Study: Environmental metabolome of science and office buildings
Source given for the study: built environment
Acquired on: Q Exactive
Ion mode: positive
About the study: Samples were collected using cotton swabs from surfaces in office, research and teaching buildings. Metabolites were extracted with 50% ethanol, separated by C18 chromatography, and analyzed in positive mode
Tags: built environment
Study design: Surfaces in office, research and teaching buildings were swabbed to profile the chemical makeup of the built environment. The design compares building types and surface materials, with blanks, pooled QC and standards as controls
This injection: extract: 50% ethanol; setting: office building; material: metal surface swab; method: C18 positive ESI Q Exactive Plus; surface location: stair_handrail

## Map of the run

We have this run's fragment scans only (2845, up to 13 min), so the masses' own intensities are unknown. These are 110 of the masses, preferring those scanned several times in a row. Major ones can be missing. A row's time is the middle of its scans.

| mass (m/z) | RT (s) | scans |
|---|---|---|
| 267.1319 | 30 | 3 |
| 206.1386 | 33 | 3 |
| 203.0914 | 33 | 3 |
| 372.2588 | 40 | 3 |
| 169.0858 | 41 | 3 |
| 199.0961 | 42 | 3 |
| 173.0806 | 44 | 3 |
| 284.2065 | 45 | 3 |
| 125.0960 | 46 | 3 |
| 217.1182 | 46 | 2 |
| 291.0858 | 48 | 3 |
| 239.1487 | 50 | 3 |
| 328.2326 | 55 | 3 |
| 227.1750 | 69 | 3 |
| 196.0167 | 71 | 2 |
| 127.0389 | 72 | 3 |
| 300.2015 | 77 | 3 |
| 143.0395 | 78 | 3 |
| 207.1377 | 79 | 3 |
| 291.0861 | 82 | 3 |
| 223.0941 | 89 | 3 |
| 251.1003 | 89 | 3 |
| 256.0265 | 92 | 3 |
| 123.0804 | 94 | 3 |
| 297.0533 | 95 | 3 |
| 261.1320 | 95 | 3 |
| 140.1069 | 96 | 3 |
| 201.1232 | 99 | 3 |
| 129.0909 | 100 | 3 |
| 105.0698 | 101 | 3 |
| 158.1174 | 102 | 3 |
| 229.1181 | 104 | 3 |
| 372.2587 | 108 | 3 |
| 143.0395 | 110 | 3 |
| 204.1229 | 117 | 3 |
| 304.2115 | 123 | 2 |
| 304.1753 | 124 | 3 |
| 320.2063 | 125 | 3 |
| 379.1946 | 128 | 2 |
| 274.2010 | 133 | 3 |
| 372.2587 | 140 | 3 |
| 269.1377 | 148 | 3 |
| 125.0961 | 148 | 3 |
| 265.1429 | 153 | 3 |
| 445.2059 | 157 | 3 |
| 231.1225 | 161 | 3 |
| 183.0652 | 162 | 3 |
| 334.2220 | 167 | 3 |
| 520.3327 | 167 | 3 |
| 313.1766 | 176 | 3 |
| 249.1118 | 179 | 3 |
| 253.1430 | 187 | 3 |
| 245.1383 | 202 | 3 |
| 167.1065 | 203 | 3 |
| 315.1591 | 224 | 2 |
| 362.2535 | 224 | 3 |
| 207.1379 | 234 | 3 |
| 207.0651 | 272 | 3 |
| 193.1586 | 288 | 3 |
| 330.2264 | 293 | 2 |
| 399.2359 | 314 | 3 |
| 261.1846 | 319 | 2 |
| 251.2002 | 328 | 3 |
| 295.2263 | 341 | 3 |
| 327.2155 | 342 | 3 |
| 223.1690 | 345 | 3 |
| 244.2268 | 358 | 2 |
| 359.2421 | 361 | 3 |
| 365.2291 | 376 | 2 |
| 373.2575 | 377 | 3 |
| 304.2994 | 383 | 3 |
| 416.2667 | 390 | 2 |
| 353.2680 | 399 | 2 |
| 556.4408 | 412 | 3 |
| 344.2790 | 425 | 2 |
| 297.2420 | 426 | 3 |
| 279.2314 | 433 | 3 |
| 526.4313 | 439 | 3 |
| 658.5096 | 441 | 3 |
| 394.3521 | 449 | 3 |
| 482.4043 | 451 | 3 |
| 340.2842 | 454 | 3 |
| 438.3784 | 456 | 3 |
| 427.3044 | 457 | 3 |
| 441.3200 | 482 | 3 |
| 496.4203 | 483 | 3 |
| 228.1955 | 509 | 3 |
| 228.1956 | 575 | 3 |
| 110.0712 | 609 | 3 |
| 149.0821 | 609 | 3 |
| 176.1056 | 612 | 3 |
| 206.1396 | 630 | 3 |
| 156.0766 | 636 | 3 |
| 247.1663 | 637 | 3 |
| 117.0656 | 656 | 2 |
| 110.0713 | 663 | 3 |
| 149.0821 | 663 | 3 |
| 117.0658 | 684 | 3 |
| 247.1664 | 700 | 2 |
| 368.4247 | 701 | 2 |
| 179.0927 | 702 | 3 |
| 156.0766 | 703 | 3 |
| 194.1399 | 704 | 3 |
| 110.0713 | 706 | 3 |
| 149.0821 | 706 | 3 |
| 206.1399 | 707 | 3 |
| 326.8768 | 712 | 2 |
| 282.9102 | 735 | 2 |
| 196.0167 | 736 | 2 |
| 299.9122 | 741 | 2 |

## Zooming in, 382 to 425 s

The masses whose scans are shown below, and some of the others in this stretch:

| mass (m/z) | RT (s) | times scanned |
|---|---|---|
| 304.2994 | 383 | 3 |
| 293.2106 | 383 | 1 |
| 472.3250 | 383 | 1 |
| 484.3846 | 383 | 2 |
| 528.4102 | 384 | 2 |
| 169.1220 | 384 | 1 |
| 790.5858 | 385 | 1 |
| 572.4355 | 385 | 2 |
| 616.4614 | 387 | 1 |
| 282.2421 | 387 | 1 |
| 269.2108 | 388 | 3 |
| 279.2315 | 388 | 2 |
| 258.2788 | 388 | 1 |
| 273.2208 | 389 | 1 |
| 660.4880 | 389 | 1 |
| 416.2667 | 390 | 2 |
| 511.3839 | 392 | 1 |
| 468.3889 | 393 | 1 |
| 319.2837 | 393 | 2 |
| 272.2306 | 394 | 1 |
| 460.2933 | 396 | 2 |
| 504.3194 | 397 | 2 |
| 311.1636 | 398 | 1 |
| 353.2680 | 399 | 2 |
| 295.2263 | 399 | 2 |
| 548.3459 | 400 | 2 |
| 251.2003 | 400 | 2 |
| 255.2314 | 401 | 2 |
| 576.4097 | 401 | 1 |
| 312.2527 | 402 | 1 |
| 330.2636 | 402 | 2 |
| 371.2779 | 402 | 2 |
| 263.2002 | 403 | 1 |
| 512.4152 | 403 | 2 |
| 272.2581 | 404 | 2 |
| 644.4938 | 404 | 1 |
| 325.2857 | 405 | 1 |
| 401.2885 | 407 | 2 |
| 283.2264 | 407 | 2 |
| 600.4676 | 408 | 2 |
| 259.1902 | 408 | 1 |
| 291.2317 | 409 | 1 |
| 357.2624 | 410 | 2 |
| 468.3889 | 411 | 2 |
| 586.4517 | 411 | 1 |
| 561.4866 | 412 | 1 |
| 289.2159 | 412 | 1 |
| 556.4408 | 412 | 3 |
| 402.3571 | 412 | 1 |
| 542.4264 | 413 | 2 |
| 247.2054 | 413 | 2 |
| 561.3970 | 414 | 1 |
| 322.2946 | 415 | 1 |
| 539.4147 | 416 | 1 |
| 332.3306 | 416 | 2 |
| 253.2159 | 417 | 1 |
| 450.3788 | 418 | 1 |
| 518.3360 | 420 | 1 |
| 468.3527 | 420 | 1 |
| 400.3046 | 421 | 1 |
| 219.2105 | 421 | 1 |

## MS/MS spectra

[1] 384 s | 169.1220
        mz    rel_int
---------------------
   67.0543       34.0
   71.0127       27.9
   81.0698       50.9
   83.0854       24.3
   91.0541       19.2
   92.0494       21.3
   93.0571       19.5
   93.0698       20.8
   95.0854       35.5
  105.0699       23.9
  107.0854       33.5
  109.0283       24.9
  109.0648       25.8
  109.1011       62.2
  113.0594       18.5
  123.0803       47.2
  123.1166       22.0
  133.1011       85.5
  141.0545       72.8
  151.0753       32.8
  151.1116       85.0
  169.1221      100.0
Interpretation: The ion is C10H17O2+. (p = 1.00).
Peak formulas, by exact mass: 169.1221 C10H17O2+ precursor; 151.1116 C10H15O+; 133.1011 C10H13+; 123.1166 C9H15+; 123.0803 C8H11O+; 113.0594 C6H9O2+; 109.1011 C8H13+; 109.0648 C7H9O+; 107.0854 C8H11+; 105.0699 C8H9+; 95.0854 C7H11+; 93.0698 C7H9+; 91.0541 C7H7+; 83.0854 C6H11+; 81.0698 C6H9+; 71.0127 C3H3O2+; 67.0543 C5H7+

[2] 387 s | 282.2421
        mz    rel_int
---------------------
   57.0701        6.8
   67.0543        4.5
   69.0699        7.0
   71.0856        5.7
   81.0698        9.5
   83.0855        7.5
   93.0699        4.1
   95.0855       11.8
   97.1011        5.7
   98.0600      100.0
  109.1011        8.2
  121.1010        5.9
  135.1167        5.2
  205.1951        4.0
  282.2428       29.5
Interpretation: The ion is C17H32NO2+. (p = 0.96).
Peak formulas, by exact mass: 282.2428 C17H32NO2+ precursor; 205.1951 C15H25+; 135.1167 C10H15+; 121.1010 C9H13+; 109.1011 C8H13+; 98.0600 C5H8NO+; 97.1011 C7H13+; 95.0855 C7H11+; 93.0699 C7H9+; 83.0855 C6H11+; 81.0698 C6H9+; 71.0856 C5H11+; 69.0699 C5H9+; 67.0543 C5H7+; 57.0701 C4H9+

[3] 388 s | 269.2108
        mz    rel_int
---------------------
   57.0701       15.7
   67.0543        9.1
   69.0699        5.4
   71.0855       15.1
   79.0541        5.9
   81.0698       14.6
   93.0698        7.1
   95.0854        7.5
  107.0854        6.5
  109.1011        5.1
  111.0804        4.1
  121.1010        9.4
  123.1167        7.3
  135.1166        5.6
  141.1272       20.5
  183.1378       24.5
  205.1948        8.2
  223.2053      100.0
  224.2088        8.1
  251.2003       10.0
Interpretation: Likely formula C16H28O3 ([M+H]+, ion C16H29O3+). (p = 0.83).
Peak formulas, by exact mass: 251.2003 C16H27O2+; 223.2053 C15H27O+; 205.1948 C15H25+; 183.1378 C11H19O2+; 141.1272 C9H17O+; 135.1166 C10H15+; 123.1167 C9H15+; 121.1010 C9H13+; 111.0804 C7H11O+; 109.1011 C8H13+; 107.0854 C8H11+; 95.0854 C7H11+; 93.0698 C7H9+; 81.0698 C6H9+; 79.0541 C6H7+; 71.0855 C5H11+; 69.0699 C5H9+; 67.0543 C5H7+; 57.0701 C4H9+

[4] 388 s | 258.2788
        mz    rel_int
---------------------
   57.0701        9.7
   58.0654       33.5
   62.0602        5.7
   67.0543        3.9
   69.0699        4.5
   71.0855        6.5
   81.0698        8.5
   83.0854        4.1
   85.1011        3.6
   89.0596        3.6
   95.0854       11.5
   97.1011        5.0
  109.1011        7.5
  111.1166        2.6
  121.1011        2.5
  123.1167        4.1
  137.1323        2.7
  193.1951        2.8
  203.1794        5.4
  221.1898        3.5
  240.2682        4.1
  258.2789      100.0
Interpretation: The ion is C16H36NO+. (p = 0.91).
Peak formulas, by exact mass: 258.2789 C16H36NO+ precursor; 240.2682 C16H34N+; 137.1323 C10H17+; 123.1167 C9H15+; 111.1166 C8H15+; 109.1011 C8H13+; 97.1011 C7H13+; 95.0854 C7H11+; 85.1011 C6H13+; 83.0854 C6H11+; 81.0698 C6H9+; 71.0855 C5H11+; 69.0699 C5H9+; 67.0543 C5H7+; 62.0602 C2H8NO+; 58.0654 C3H8N+; 57.0701 C4H9+

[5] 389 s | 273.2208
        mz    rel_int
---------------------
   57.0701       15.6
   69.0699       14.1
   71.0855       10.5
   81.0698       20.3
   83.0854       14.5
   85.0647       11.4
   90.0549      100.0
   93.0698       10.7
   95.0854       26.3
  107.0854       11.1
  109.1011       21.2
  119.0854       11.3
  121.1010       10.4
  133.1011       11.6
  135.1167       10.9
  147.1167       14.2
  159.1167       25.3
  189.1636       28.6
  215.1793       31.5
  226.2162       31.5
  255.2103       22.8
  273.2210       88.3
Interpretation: The ion is C19H29O+. (p = 1.00).
Peak formulas, by exact mass: 273.2210 C19H29O+ precursor; 255.2103 C19H27+; 215.1793 C16H23+; 189.1636 C14H21+; 159.1167 C12H15+; 147.1167 C11H15+; 135.1167 C10H15+; 133.1011 C10H13+; 121.1010 C9H13+; 119.0854 C9H11+; 109.1011 C8H13+; 107.0854 C8H11+; 95.0854 C7H11+; 93.0698 C7H9+; 85.0647 C5H9O+; 83.0854 C6H11+; 81.0698 C6H9+; 71.0855 C5H11+; 69.0699 C5H9+; 57.0701 C4H9+

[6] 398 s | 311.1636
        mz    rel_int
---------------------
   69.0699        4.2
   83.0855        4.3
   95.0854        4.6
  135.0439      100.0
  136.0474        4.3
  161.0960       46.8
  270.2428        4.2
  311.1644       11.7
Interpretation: Best structure, with high confidence: Avobenzone, COc1ccc(C(=O)CC(=O)c2ccc(C(C)(C)C)cc2)cc1 (C20H22O3, [M+H]+). (p = 0.92).
Peak formulas, by exact mass: 311.1644 C20H23O3+ precursor; 161.0960 C11H13O+; 135.0439 C8H7O2+ methylenedioxybenzyl or methoxybenzoyl; 95.0854 C7H11+; 83.0855 C6H11+; 69.0699 C5H9+
Chance of each structure for C20H22O3 [M+H]+: Avobenzone, COc1ccc(C(=O)CC(=O)c2ccc(C(C)(C)C)cc2)cc1: 92%; something else: 8%

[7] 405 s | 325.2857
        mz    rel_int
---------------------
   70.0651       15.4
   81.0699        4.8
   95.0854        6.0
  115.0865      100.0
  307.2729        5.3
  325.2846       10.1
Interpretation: The ion is C19H37N2O2+. (p = 0.99).
Peak formulas, by exact mass: 325.2846 C19H37N2O2+ precursor; 115.0865 C5H11N2O+; 95.0854 C7H11+; 81.0699 C6H9+; 70.0651 C4H8N+

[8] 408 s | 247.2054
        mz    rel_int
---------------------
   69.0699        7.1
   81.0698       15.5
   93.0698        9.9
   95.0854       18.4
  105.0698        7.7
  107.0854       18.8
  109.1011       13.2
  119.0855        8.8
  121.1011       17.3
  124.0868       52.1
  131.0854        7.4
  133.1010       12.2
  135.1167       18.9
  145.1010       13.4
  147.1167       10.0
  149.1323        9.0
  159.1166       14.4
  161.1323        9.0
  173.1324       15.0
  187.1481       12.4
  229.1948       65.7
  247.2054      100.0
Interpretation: The ion is C17H27O+. (p = 1.00).
Peak formulas, by exact mass: 247.2054 C17H27O+ precursor; 229.1948 C17H25+; 187.1481 C14H19+; 173.1324 C13H17+; 161.1323 C12H17+; 159.1166 C12H15+; 149.1323 C11H17+; 147.1167 C11H15+; 145.1010 C11H13+; 135.1167 C10H15+; 133.1010 C10H13+; 131.0854 C10H11+; 121.1011 C9H13+; 119.0855 C9H11+; 109.1011 C8H13+; 107.0854 C8H11+; 105.0698 C8H9+; 95.0854 C7H11+; 93.0698 C7H9+; 81.0698 C6H9+; 69.0699 C5H9+
Chance of each structure for C17H26O [M+H]+: CC(=O)CC1(C)C2CC3(CC=C2C)C(C)CCC13: 13%; CCC=CCC=CCC=CCC=CCCC(C)=O (in silico): 3%; something else: 84%

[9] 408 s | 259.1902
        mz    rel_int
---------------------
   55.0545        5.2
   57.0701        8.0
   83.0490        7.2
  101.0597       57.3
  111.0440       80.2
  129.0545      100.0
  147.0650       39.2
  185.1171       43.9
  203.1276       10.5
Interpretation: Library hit: dibutyladipate; C14H26O4; [M+H]+; CCCCOC(=O)CCCCC(=O)OCCCC.
Peak formulas, by exact mass: 203.1276 C10H19O4+; 185.1171 C10H17O3+; 147.0650 C6H11O4+; 129.0545 C6H9O3+; 111.0440 C6H7O2+; 101.0597 C5H9O2+; 83.0490 C5H7O+

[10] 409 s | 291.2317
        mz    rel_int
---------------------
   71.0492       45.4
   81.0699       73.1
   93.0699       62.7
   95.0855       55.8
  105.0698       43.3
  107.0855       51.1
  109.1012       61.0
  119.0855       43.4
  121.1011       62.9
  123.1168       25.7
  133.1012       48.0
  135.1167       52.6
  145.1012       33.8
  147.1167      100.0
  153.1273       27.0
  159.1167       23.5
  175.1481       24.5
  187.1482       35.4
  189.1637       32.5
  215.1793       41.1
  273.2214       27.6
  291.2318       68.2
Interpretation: The ion is C19H31O2+. (p = 1.00).
Peak formulas, by exact mass: 291.2318 C19H31O2+ precursor; 273.2214 C19H29O+; 215.1793 C16H23+; 189.1637 C14H21+; 187.1482 C14H19+; 175.1481 C13H19+; 159.1167 C12H15+; 153.1273 C10H17O+; 147.1167 C11H15+; 145.1012 C11H13+; 135.1167 C10H15+; 133.1012 C10H13+; 123.1168 C9H15+; 121.1011 C9H13+; 119.0855 C9H11+; 109.1012 C8H13+; 107.0855 C8H11+; 105.0698 C8H9+; 95.0855 C7H11+; 93.0699 C7H9+; 81.0699 C6H9+; 71.0492 C4H7O+

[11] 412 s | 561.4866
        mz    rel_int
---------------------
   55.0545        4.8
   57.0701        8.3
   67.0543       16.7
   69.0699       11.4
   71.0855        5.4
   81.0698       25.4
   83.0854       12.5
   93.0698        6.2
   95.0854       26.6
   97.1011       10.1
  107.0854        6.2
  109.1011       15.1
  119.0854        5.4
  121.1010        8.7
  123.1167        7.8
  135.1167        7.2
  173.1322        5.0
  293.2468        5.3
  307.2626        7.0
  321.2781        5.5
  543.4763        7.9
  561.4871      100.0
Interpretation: The ion is C36H65O4+. (p = 1.00).
Peak formulas, by exact mass: 561.4871 C36H65O4+ precursor; 543.4763 C36H63O3+; 321.2781 C21H37O2+; 307.2626 C20H35O2+; 293.2468 C19H33O2+; 173.1322 C13H17+; 135.1167 C10H15+; 123.1167 C9H15+; 121.1010 C9H13+; 119.0854 C9H11+; 109.1011 C8H13+; 107.0854 C8H11+; 97.1011 C7H13+; 95.0854 C7H11+; 93.0698 C7H9+; 83.0854 C6H11+; 81.0698 C6H9+; 71.0855 C5H11+; 69.0699 C5H9+; 67.0543 C5H7+; 57.0701 C4H9+; 55.0545 C4H7+

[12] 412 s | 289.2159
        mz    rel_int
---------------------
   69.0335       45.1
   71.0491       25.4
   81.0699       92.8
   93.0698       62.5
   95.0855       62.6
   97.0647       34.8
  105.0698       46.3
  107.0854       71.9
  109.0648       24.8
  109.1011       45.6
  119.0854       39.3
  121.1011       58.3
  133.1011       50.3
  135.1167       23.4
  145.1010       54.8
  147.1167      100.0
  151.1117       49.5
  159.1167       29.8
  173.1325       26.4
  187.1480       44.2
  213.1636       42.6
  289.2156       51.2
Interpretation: Likely formula C19H28O2 ([M+H]+, ion C19H29O2+). (p = 0.72).
Peak formulas, by exact mass: 289.2156 C19H29O2+ precursor; 213.1636 C16H21+; 187.1480 C14H19+; 173.1325 C13H17+; 159.1167 C12H15+; 151.1117 C10H15O+; 147.1167 C11H15+; 145.1010 C11H13+; 135.1167 C10H15+; 133.1011 C10H13+; 121.1011 C9H13+; 119.0854 C9H11+; 109.1011 C8H13+; 109.0648 C7H9O+; 107.0854 C8H11+; 105.0698 C8H9+; 97.0647 C6H9O+; 95.0855 C7H11+; 93.0698 C7H9+; 81.0699 C6H9+; 71.0491 C4H7O+; 69.0335 C4H5O+

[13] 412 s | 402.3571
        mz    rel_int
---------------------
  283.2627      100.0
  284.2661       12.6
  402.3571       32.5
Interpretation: The ion is C23H48NO4+. (p = 0.98).
Peak formulas, by exact mass: 402.3571 C23H48NO4+ precursor; 283.2627 C18H35O2+

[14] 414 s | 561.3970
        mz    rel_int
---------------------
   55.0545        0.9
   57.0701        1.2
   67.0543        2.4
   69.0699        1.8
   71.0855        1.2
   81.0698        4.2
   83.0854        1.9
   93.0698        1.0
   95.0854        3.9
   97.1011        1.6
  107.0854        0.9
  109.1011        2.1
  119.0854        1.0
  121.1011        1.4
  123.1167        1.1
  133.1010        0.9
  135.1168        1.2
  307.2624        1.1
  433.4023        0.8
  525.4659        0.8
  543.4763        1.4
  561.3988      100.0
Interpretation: Tentatively Octaethylene glycol monododecyl ether, CCCCCCCCCCCCOCCOCCOCCOCCOCCOCCOCCOCCO or a related isomer (C28H58O9, [M+Na]+). Another ion of the same compound would help confirm this. (p = 0.55).
Peak formulas, by exact mass: 561.3988 C28H58NaO9+ precursor; 307.2624 C20H35O2+; 135.1168 C10H15+; 133.1010 C10H13+; 123.1167 C9H15+; 121.1011 C9H13+; 119.0854 C9H11+; 109.1011 C8H13+; 107.0854 C8H11+; 97.1011 C7H13+; 95.0854 C7H11+; 93.0698 C7H9+; 83.0854 C6H11+; 81.0698 C6H9+; 71.0855 C5H11+; 69.0699 C5H9+; 67.0543 C5H7+; 57.0701 C4H9+; 55.0545 C4H7+

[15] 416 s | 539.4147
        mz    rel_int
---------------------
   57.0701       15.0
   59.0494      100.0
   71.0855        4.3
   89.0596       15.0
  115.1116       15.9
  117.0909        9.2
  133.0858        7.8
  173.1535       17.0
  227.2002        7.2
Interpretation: Appears at about the same time as scan 14, and the two masses fit one molecule, C28H58O9, as [M+Na]+ there and [M+H]+ here. That would make the ion C28H59O9+.
Peak formulas, by exact mass: 227.2002 C14H27O2+; 173.1535 C10H21O2+; 133.0858 C6H13O3+; 117.0909 C6H13O2+; 115.1116 C7H15O+; 89.0596 C4H9O2+; 71.0855 C5H11+; 59.0494 C3H7O+; 57.0701 C4H9+

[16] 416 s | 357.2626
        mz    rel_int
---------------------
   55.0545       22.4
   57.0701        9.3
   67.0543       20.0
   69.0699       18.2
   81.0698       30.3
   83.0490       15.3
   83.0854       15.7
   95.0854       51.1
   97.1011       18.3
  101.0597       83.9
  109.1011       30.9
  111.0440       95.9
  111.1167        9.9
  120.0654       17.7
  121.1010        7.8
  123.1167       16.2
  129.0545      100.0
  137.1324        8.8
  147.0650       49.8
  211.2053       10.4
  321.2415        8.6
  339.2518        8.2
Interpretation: Best ion formula, uncertain: C20H37O5+. (p = 0.63).
Peak formulas, by exact mass: 339.2518 C20H35O4+; 321.2415 C20H33O3+; 211.2053 C14H27O+; 147.0650 C6H11O4+; 137.1324 C10H17+; 129.0545 C6H9O3+; 123.1167 C9H15+; 121.1010 C9H13+; 111.1167 C8H15+; 111.0440 C6H7O2+; 109.1011 C8H13+; 101.0597 C5H9O2+; 97.1011 C7H13+; 95.0854 C7H11+; 83.0854 C6H11+; 83.0490 C5H7O+; 81.0698 C6H9+; 69.0699 C5H9+; 67.0543 C5H7+; 57.0701 C4H9+; 55.0545 C4H7+

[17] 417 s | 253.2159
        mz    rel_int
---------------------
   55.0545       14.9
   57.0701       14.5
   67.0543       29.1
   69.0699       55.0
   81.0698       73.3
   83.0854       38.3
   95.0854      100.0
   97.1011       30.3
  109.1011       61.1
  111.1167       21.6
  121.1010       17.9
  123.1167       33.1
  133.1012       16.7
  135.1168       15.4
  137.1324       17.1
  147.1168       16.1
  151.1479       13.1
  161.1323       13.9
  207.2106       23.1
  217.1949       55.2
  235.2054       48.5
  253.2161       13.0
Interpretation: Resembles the [M+H-2H2O]+ spectrum of bempedoic acid (CC(C)(CCCCCC(O)CCCCCC(C)(C)C(=O)O)C(=O)O, m/z 309.2424); the precursor differs by -C3H4O. 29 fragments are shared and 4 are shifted. That gives C16H29O2+. Treat the relationship as a lead only.
Peak formulas, by exact mass: 253.2161 C16H29O2+ precursor; 235.2054 C16H27O+; 217.1949 C16H25+; 207.2106 C15H27+; 151.1479 C11H19+; 137.1324 C10H17+; 135.1168 C10H15+; 123.1167 C9H15+; 121.1010 C9H13+; 111.1167 C8H15+; 109.1011 C8H13+; 97.1011 C7H13+; 95.0854 C7H11+; 83.0854 C6H11+; 81.0698 C6H9+; 69.0699 C5H9+; 67.0543 C5H7+; 57.0701 C4H9+; 55.0545 C4H7+

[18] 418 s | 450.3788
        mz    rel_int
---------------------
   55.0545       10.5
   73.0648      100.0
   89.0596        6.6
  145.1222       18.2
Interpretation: Best ion formula, uncertain: C24H52NO6+. Another ion of the same compound would help confirm this. (p = 0.77).
Peak formulas, by exact mass: 145.1222 C8H17O2+; 73.0648 C4H9O+; 55.0545 C4H7+

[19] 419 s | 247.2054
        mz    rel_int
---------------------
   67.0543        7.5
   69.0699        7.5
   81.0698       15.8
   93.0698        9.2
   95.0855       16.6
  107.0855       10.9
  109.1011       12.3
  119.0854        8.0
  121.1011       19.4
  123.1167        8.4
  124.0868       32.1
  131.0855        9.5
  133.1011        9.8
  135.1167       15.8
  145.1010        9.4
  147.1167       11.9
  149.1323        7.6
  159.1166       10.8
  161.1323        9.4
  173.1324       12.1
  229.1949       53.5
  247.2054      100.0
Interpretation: The ion is C17H27O+. (p = 1.00).
Peak formulas, by exact mass: 247.2054 C17H27O+ precursor; 229.1949 C17H25+; 173.1324 C13H17+; 161.1323 C12H17+; 159.1166 C12H15+; 149.1323 C11H17+; 147.1167 C11H15+; 145.1010 C11H13+; 135.1167 C10H15+; 133.1011 C10H13+; 131.0855 C10H11+; 123.1167 C9H15+; 121.1011 C9H13+; 119.0854 C9H11+; 109.1011 C8H13+; 107.0855 C8H11+; 95.0855 C7H11+; 93.0698 C7H9+; 81.0698 C6H9+; 69.0699 C5H9+; 67.0543 C5H7+
Chance of each structure for C17H26O [M+H]+: CC(=O)CC1(C)C2CC3(CC=C2C)C(C)CCC13: 13%; CCC=CCC=CCC=CCC=CCCC(C)=O (in silico): 3%; something else: 84%

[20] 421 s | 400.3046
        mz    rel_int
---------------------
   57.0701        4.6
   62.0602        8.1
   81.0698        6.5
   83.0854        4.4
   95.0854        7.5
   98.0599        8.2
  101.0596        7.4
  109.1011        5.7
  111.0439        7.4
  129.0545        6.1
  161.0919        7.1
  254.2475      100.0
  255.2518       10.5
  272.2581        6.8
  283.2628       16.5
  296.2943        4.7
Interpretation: Candidate ion formulas, none certain: C22H42NO5+ 0.69. If C22H42NO5+: fragment formulas: 296.2943 C19H38NO+, 283.2628 C18H35O2+, 272.2581 C16H34NO2+, 254.2475 C16H32NO+, 129.0545 C6H9O3+, 111.0439 C6H7O2+, 109.1011 C8H13+, 101.0596 C5H9O2+, 98.0599 C5H8NO+, 95.0854 C7H11+, 83.0854 C6H11+, 81.0698 C6H9+, 62.0602 C2H8NO+, 57.0701 C4H9+. Mass differences fit C6H10O4 to 254.2475.

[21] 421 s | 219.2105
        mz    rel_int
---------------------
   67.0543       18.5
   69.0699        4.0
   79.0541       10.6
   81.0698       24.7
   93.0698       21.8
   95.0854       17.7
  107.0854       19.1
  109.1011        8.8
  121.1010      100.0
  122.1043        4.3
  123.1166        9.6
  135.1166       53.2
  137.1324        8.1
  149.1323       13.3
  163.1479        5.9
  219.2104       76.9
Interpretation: The ion is C16H27+. (p = 1.00).
Peak formulas, by exact mass: 219.2104 C16H27+ precursor; 163.1479 C12H19+; 149.1323 C11H17+; 137.1324 C10H17+; 135.1166 C10H15+; 123.1166 C9H15+; 121.1010 C9H13+; 109.1011 C8H13+; 107.0854 C8H11+; 95.0854 C7H11+; 93.0698 C7H9+; 81.0698 C6H9+; 79.0541 C6H7+; 69.0699 C5H9+; 67.0543 C5H7+

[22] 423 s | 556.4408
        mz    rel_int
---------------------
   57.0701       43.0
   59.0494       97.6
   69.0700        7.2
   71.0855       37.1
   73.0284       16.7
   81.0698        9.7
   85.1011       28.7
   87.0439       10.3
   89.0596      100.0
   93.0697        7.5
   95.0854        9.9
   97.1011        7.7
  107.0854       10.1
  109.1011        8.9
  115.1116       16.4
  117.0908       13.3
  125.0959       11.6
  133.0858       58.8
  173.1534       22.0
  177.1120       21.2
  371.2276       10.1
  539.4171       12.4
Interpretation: Appears at about the same time as scan 14, and together they fit one molecule, C28H58O9, as [M+Na]+ there and [M+NH4]+ here. That would make the ion C28H62NO9+.
Peak formulas, by exact mass: 371.2276 C16H35O9+; 177.1120 C8H17O4+; 173.1534 C10H21O2+; 133.0858 C6H13O3+; 125.0959 C8H13O+; 117.0908 C6H13O2+; 115.1116 C7H15O+; 109.1011 C8H13+; 107.0854 C8H11+; 97.1011 C7H13+; 95.0854 C7H11+; 93.0697 C7H9+; 89.0596 C4H9O2+; 87.0439 C4H7O2+; 85.1011 C6H13+; 81.0698 C6H9+; 73.0284 C3H5O2+; 71.0855 C5H11+; 69.0700 C5H9+; 59.0494 C3H7O+; 57.0701 C4H9+

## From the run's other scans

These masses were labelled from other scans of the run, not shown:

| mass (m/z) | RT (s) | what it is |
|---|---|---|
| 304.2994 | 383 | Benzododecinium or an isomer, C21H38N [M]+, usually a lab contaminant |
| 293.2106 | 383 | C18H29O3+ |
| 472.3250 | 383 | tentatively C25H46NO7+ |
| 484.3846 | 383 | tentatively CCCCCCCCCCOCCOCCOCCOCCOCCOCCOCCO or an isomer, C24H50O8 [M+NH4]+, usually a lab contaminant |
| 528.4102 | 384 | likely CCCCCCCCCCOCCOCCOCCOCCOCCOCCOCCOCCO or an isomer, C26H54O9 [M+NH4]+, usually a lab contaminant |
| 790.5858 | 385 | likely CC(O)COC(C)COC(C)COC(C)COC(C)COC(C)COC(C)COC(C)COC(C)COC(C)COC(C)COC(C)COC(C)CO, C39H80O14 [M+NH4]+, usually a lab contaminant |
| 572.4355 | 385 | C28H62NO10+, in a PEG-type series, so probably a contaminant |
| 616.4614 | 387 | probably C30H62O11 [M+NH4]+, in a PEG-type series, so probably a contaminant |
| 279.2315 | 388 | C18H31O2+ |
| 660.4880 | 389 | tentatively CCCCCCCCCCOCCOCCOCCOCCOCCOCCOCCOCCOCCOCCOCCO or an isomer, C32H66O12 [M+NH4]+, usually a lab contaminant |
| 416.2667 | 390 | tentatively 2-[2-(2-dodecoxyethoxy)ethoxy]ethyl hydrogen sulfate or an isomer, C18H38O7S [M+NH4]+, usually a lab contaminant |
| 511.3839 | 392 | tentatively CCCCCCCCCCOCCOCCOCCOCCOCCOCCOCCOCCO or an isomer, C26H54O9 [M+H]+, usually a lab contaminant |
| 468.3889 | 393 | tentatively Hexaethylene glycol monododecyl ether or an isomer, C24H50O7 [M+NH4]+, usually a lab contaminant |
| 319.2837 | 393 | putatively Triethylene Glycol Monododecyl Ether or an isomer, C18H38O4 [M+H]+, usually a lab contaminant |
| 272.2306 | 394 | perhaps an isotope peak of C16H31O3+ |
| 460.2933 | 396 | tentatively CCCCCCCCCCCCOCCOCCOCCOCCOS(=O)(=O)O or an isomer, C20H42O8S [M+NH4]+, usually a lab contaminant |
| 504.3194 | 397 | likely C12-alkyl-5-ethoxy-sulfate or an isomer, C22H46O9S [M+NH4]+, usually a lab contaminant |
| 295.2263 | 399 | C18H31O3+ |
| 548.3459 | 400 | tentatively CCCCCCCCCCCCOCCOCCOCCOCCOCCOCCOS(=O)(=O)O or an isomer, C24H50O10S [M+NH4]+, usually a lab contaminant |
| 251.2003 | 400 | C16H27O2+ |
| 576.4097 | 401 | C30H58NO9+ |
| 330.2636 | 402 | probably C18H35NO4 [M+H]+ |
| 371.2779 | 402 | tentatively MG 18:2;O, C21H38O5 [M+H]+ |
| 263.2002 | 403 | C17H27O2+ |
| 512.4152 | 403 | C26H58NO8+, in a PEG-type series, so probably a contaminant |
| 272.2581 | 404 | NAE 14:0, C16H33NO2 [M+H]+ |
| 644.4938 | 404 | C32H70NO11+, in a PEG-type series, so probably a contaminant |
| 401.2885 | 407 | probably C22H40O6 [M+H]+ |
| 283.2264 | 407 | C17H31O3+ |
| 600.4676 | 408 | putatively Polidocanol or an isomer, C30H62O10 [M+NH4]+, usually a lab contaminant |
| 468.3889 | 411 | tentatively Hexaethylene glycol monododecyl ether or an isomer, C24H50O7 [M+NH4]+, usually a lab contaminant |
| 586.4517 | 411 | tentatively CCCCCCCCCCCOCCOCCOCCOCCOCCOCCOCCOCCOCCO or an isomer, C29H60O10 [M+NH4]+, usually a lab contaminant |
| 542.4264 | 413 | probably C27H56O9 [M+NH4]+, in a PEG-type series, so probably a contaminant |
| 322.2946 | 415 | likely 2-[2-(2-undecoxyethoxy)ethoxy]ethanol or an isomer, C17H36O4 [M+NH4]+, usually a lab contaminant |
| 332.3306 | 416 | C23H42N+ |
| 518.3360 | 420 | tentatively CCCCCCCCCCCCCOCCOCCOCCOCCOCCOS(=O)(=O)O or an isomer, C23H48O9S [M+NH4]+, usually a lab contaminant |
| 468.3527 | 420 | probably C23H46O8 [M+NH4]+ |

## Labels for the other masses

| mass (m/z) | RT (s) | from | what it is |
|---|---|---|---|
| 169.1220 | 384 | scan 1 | C10H17O2+ |
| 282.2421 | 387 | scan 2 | C17H32NO2+ |
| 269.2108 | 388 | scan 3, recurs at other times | probably C16H28O3 [M+H]+ (perhaps background, or a peak's tail) |
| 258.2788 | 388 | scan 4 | C16H36NO+ |
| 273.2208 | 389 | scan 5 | C19H29O+ |
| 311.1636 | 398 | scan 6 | Avobenzone, C20H22O3 [M+H]+ |
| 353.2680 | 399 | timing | probably [M+H-H2O]+ of the molecule that gives 371.2779 (tentatively MG 18:2;O) |
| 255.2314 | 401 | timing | probably [M+H-NH3]+ of the molecule that gives 272.2581 (NAE 14:0) |
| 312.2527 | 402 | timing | probably [M+H-H2O]+ of the molecule that gives 330.2636 (C18H35NO4) |
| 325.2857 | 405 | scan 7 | C19H37N2O2+ |
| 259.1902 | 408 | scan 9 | putatively dibutyladipate, C14H26O4 [M+H]+, usually a lab contaminant |
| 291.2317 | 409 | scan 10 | C19H31O2+ |
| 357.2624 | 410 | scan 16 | tentatively C20H37O5+ |
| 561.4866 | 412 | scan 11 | C36H65O4+ |
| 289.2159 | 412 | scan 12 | probably C19H28O2 [M+H]+ |
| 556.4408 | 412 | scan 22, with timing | probably [M+NH4]+ of the molecule that gives 561.3970 (tentatively Octaethylene glycol monododecyl ether or an isomer), usually a lab contaminant |
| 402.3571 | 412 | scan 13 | C23H48NO4+ |
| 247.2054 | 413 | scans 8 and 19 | C17H27O+ |
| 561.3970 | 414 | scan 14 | tentatively Octaethylene glycol monododecyl ether or an isomer, C28H58O9 [M+Na]+, usually a lab contaminant |
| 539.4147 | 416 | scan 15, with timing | probably [M+H]+ of the molecule that gives 561.3970 (tentatively Octaethylene glycol monododecyl ether or an isomer), usually a lab contaminant |
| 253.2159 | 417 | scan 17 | C16H29O2+ |
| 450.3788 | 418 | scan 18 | tentatively C24H52NO6+ |
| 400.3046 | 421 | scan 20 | unknown |
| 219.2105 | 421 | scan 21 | C16H27+ |

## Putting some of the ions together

- At 402 s, 2 masses probably come from one molecule, C18H35NO4: 330.2636 [M+H]+ and 312.2527 [M+H-H2O]+.
- At 402 s, 2 masses probably come from one molecule, tentatively MG 18:2;O (C21H38O5): 371.2779 [M+H]+ and 353.2680 [M+H-H2O]+.
- At 404 s, 2 masses probably come from one molecule, NAE 14:0 (C16H33NO2): 272.2581 [M+H]+ and 255.2314 [M+H-NH3]+.
- At 414 s, 3 masses probably come from one molecule, tentatively Octaethylene glycol monododecyl ether or an isomer (C28H58O9), usually a lab contaminant: 561.3970 [M+Na]+, 539.4147 [M+H]+ and 556.4408 [M+NH4]+.